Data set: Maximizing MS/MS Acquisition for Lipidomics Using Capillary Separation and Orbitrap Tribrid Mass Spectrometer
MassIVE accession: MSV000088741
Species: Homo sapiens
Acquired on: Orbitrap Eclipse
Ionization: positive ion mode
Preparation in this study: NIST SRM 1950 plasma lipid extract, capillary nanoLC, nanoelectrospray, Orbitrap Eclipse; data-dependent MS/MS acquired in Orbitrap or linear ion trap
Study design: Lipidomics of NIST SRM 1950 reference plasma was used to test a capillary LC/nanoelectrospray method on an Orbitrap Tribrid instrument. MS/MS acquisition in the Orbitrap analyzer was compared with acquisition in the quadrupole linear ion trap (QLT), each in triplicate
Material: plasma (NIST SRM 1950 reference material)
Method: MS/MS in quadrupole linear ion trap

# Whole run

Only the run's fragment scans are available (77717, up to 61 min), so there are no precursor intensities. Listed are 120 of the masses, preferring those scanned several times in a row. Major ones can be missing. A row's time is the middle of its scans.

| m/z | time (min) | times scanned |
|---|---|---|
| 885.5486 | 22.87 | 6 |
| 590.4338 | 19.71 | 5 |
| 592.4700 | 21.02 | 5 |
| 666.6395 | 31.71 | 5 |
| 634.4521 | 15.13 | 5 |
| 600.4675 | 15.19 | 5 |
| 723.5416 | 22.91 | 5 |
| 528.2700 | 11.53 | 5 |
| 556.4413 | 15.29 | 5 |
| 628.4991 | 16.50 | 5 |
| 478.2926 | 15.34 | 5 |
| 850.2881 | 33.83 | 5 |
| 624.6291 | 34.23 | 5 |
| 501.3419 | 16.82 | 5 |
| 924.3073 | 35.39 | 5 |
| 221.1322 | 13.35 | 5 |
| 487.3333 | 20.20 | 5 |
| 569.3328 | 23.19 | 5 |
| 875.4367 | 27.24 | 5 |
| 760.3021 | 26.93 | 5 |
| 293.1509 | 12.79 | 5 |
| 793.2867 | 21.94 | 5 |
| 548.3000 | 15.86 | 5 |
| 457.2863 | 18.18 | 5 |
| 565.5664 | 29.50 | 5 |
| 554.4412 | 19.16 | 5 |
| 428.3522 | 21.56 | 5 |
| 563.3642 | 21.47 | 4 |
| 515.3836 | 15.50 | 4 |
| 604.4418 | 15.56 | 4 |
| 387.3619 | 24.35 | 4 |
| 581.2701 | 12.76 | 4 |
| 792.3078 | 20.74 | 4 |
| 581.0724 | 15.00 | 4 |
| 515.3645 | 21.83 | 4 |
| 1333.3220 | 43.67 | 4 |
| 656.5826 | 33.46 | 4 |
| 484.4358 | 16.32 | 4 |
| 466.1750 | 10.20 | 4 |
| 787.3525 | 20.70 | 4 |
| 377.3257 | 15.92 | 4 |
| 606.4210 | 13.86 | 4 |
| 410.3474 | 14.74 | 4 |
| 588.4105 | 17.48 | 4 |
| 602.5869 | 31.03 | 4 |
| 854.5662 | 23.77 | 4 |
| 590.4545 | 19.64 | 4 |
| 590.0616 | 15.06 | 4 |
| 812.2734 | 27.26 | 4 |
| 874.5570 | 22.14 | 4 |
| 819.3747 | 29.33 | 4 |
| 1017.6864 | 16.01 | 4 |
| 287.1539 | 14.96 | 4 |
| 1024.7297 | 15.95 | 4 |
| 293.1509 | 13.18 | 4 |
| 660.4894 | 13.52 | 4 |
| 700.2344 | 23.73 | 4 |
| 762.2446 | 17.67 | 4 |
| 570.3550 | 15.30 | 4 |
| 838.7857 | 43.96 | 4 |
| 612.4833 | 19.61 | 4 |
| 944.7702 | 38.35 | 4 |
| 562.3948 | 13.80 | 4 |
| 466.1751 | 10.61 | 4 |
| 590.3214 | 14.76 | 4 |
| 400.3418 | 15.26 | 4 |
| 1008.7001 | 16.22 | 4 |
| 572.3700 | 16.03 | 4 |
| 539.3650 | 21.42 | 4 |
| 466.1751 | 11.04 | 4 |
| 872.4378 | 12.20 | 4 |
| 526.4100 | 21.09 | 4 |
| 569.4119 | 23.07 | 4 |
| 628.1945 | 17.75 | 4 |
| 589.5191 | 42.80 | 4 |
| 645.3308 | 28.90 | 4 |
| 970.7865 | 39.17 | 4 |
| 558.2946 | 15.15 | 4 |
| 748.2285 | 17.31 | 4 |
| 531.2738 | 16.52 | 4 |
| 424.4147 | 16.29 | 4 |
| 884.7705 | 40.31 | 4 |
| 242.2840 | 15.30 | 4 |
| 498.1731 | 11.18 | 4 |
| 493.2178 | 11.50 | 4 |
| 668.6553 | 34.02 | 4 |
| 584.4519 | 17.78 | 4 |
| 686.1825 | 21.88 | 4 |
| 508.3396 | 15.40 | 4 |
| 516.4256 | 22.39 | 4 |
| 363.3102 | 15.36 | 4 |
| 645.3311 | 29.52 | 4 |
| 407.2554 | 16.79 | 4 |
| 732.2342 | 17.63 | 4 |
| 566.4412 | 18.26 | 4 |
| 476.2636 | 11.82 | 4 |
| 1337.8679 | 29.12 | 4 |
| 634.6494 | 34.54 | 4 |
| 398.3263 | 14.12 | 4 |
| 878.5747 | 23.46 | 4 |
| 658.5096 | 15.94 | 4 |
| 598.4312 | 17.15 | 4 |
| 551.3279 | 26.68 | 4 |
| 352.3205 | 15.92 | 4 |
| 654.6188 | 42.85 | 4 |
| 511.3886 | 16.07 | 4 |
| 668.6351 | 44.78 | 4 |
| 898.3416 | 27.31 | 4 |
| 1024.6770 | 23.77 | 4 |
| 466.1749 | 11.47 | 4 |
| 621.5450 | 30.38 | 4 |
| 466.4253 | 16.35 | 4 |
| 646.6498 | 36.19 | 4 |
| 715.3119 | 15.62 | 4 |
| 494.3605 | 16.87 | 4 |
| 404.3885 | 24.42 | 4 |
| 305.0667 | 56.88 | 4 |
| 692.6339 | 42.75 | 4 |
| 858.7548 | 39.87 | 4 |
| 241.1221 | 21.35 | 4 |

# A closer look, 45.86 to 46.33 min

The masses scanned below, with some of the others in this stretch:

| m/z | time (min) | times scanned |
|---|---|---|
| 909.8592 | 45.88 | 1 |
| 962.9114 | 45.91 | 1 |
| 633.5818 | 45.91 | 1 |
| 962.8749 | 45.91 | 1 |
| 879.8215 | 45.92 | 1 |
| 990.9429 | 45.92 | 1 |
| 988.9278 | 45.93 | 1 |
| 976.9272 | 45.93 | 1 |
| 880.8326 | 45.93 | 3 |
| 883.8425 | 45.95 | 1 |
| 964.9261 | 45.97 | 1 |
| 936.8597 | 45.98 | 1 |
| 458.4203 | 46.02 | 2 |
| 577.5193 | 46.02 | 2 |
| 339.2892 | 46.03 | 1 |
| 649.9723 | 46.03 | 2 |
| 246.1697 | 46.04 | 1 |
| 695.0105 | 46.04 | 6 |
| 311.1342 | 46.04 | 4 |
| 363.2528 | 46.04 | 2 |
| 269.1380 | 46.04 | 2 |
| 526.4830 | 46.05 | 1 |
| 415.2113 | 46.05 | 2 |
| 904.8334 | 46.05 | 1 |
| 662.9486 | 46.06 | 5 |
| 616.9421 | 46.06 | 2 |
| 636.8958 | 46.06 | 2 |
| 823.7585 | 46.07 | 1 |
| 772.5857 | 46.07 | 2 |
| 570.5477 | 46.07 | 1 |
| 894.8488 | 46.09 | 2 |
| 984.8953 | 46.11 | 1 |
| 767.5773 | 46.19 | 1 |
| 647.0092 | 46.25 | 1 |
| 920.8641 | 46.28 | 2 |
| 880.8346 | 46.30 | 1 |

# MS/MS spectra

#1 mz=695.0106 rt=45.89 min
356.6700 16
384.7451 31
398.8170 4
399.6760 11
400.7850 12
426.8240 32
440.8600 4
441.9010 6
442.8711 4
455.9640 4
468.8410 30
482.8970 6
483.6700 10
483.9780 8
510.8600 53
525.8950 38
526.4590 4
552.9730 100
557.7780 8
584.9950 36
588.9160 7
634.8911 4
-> Likely inorganic or metal-containing ion. Confidence 0.65.

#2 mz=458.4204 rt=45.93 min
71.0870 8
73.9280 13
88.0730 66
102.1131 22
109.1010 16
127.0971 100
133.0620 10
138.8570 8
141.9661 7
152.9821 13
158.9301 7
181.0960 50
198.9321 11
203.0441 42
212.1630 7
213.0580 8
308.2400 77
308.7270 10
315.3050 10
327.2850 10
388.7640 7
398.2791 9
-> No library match. No formula scored well.

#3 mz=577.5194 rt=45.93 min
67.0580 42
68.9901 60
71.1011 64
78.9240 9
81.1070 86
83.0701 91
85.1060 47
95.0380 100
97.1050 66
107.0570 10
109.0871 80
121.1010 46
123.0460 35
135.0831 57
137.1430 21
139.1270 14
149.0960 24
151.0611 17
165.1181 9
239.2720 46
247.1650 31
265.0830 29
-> Ion formula probably C37H69O4+.

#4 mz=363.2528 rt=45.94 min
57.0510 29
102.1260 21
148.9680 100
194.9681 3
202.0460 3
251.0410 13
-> The ion is C22H35O4+. This scan alone may not settle the call. Some main peaks are unassigned, so the spectrum may be mixed.

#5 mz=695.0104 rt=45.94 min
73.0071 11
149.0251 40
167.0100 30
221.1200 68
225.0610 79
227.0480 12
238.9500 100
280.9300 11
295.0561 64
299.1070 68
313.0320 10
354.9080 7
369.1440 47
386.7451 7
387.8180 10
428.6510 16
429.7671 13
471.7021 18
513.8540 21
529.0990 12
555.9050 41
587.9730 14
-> Likely inorganic or metal-containing ion. This scan alone may not settle the call. Confidence 0.76.

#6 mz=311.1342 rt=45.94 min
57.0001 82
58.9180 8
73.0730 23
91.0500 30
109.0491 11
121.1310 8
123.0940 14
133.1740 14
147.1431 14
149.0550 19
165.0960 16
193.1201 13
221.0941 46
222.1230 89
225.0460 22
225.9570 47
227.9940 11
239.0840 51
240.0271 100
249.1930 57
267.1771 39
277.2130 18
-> Likely siloxane background ion. This scan alone may not settle the call. Confidence 0.93.

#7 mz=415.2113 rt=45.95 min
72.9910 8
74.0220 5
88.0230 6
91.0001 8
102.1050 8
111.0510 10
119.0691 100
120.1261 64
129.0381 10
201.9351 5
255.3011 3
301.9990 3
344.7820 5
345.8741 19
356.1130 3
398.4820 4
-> Ion formula probably C24H31O6+. Confidence 0.85.
Peak formulas, by exact mass:
- 119.0691 C5H11O3+
- 72.9910 C2HO3+

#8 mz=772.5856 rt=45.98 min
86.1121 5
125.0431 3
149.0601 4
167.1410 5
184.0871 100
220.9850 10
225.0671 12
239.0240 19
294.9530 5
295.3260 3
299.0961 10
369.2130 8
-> Ion formula probably C43H83NO8P+. Confidence 0.57.
Peak formulas, by exact mass:
- 225.0671 C11H14O3P+
- 184.0871 C13H12O+•

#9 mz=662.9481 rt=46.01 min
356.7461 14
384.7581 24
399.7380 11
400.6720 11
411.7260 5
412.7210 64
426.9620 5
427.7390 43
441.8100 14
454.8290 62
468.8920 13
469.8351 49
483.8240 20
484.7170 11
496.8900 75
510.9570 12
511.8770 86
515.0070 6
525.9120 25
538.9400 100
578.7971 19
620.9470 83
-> Likely inorganic or metal-containing ion. Confidence 0.65.

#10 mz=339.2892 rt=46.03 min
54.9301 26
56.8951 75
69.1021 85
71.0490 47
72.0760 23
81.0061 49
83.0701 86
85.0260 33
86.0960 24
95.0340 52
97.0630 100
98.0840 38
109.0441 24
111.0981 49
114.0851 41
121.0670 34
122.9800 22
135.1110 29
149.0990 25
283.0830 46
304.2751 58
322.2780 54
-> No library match. No formula scored well.

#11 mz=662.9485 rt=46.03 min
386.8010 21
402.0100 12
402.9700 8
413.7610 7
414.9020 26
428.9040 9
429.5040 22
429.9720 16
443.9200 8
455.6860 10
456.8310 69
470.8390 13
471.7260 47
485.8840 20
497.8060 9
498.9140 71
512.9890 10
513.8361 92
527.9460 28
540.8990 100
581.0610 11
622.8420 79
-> Likely inorganic or metal-containing ion. Confidence 0.65.

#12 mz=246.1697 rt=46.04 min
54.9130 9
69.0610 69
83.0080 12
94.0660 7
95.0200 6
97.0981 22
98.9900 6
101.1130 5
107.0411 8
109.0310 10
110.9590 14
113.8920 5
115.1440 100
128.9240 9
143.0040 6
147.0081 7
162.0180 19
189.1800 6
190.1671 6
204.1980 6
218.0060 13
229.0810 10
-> Ion formula probably C12H24NO4+. Some main peaks are unassigned, so the spectrum may be mixed.

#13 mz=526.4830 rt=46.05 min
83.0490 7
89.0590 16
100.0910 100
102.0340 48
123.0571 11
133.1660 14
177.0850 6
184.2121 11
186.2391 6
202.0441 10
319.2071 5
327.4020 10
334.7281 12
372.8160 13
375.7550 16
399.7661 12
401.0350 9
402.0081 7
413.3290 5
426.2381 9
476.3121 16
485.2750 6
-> Ion formula probably C32H64NO4+. Some main peaks are unassigned, so the spectrum may be mixed.

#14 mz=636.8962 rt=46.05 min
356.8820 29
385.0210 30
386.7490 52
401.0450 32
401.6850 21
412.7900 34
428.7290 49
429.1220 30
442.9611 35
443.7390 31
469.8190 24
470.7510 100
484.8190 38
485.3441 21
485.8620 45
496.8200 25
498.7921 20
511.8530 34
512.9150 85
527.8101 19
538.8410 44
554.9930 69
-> Likely inorganic or metal-containing ion. Confidence 0.65.

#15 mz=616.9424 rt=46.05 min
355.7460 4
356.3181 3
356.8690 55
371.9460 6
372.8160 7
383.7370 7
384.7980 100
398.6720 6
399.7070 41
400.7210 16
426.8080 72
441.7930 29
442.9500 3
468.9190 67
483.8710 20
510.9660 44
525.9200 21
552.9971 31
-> Likely inorganic or metal-containing ion. Confidence 0.65.

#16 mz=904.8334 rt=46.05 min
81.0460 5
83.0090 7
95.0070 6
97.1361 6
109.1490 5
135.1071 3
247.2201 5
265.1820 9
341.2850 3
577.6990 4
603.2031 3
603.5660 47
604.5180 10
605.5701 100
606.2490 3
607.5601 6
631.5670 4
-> Ion formula probably C57H110NO6+.

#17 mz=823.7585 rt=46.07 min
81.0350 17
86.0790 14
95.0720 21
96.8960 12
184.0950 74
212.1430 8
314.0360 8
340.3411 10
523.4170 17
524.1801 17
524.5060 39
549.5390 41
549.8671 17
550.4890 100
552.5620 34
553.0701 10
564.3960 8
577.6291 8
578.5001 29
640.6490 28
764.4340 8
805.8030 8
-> Ion formula probably C51H100NO6+. What was isolated is the M+1 isotope of that ion.

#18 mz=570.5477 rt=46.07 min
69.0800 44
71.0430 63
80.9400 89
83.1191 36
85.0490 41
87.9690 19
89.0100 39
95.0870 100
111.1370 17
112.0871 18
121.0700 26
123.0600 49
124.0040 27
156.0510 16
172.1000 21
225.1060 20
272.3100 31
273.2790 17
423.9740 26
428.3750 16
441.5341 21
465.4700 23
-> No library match. No formula scored well.

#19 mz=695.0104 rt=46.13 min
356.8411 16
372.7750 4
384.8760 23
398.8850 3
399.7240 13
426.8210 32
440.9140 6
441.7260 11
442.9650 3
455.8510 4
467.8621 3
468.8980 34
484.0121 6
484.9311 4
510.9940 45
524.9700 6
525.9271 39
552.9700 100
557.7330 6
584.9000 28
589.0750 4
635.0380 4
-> Likely inorganic or metal-containing ion. Confidence 0.65.

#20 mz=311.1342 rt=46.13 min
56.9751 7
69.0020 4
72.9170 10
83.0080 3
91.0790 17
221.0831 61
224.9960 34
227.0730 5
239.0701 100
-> Likely siloxane background ion. This scan alone may not settle the call. Confidence 0.93.

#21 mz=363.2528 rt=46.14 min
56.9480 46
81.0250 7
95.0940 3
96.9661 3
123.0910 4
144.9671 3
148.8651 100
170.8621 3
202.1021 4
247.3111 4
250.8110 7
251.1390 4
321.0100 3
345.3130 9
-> The ion is C22H35O4+. This scan alone may not settle the call. Some main peaks are unassigned, so the spectrum may be mixed.

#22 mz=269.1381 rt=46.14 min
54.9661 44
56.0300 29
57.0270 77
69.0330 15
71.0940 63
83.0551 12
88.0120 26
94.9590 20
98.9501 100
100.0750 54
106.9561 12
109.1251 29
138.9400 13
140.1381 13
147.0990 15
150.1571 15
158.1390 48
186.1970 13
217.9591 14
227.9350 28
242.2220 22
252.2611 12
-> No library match. No formula scored well.

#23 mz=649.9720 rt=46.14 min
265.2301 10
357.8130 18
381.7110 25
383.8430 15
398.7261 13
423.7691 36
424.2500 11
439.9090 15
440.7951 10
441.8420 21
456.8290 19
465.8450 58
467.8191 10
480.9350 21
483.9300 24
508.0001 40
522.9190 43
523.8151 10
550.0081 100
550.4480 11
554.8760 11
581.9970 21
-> Likely inorganic or metal-containing ion. Confidence 0.65.

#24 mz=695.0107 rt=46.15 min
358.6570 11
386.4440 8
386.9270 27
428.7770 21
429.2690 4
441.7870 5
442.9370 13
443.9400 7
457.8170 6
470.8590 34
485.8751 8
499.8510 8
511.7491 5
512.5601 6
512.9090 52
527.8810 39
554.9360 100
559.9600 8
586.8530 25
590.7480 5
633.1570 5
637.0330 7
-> Likely inorganic or metal-containing ion. Confidence 0.65.

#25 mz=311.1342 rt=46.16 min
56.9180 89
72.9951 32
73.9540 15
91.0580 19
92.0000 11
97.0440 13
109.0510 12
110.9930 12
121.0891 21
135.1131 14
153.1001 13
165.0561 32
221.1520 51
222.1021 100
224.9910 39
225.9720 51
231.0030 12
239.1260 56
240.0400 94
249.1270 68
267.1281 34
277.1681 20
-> Likely siloxane background ion. This scan alone may not settle the call. Confidence 0.93.

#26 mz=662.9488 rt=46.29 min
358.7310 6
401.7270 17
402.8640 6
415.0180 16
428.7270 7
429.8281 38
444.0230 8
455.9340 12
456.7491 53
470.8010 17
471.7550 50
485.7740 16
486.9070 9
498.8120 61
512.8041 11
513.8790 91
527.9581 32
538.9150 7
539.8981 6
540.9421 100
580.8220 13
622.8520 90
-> Likely inorganic or metal-containing ion. Confidence 0.65.

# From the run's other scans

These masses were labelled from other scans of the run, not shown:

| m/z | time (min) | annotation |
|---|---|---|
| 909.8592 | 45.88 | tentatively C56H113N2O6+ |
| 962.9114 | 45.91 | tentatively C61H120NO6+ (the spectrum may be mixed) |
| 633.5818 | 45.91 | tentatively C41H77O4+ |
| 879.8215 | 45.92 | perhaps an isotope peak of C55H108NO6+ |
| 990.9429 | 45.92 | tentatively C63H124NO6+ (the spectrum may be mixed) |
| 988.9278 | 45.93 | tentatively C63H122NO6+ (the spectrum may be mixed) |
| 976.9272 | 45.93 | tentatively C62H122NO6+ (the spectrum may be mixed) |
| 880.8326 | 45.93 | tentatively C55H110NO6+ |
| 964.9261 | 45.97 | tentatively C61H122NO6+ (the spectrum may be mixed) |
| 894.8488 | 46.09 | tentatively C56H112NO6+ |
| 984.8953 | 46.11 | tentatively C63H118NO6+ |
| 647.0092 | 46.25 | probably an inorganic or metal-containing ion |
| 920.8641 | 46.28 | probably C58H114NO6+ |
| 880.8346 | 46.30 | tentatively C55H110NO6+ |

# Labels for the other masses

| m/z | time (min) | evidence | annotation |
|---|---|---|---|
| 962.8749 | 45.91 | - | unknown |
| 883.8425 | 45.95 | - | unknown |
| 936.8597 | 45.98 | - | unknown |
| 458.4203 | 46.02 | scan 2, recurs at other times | unknown (perhaps background, or a peak's tail) |
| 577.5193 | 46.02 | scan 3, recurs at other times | tentatively C37H69O4+ (perhaps background, or a peak's tail) |
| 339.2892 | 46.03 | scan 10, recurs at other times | unknown (perhaps background, or a peak's tail) |
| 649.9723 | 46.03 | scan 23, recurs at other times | probably an inorganic or metal-containing ion (perhaps background, or a peak's tail) |
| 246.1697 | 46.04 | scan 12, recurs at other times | tentatively C12H24NO4+ (the spectrum may be mixed) (perhaps background, or a peak's tail) |
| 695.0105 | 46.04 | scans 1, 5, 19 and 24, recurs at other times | probably an inorganic or metal-containing ion (perhaps background, or a peak's tail) |
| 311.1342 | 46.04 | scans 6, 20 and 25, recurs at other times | probably a siloxane background ion (perhaps background, or a peak's tail) |
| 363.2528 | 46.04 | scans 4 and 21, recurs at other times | probably C22H35O4+ (the spectrum may be mixed) (perhaps background, or a peak's tail) |
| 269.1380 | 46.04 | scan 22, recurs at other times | unknown (perhaps background, or a peak's tail) |
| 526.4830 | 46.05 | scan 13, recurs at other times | tentatively C32H64NO4+ (the spectrum may be mixed) (perhaps background, or a peak's tail) |
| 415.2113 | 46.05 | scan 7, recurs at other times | tentatively C24H31O6+ (perhaps background, or a peak's tail) |
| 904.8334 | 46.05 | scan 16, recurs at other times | tentatively C57H110NO6+ (perhaps background, or a peak's tail) |
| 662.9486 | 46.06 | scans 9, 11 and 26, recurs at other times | probably an inorganic or metal-containing ion (perhaps background, or a peak's tail) |
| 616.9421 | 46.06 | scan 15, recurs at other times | probably an inorganic or metal-containing ion (perhaps background, or a peak's tail) |
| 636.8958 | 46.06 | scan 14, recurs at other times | probably an inorganic or metal-containing ion (perhaps background, or a peak's tail) |
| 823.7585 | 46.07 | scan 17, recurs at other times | perhaps an isotope peak of C51H100NO6+ (perhaps background, or a peak's tail) |
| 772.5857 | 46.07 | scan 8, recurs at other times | tentatively C43H83NO8P+ (perhaps background, or a peak's tail) |
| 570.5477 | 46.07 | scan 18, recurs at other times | unknown (perhaps background, or a peak's tail) |
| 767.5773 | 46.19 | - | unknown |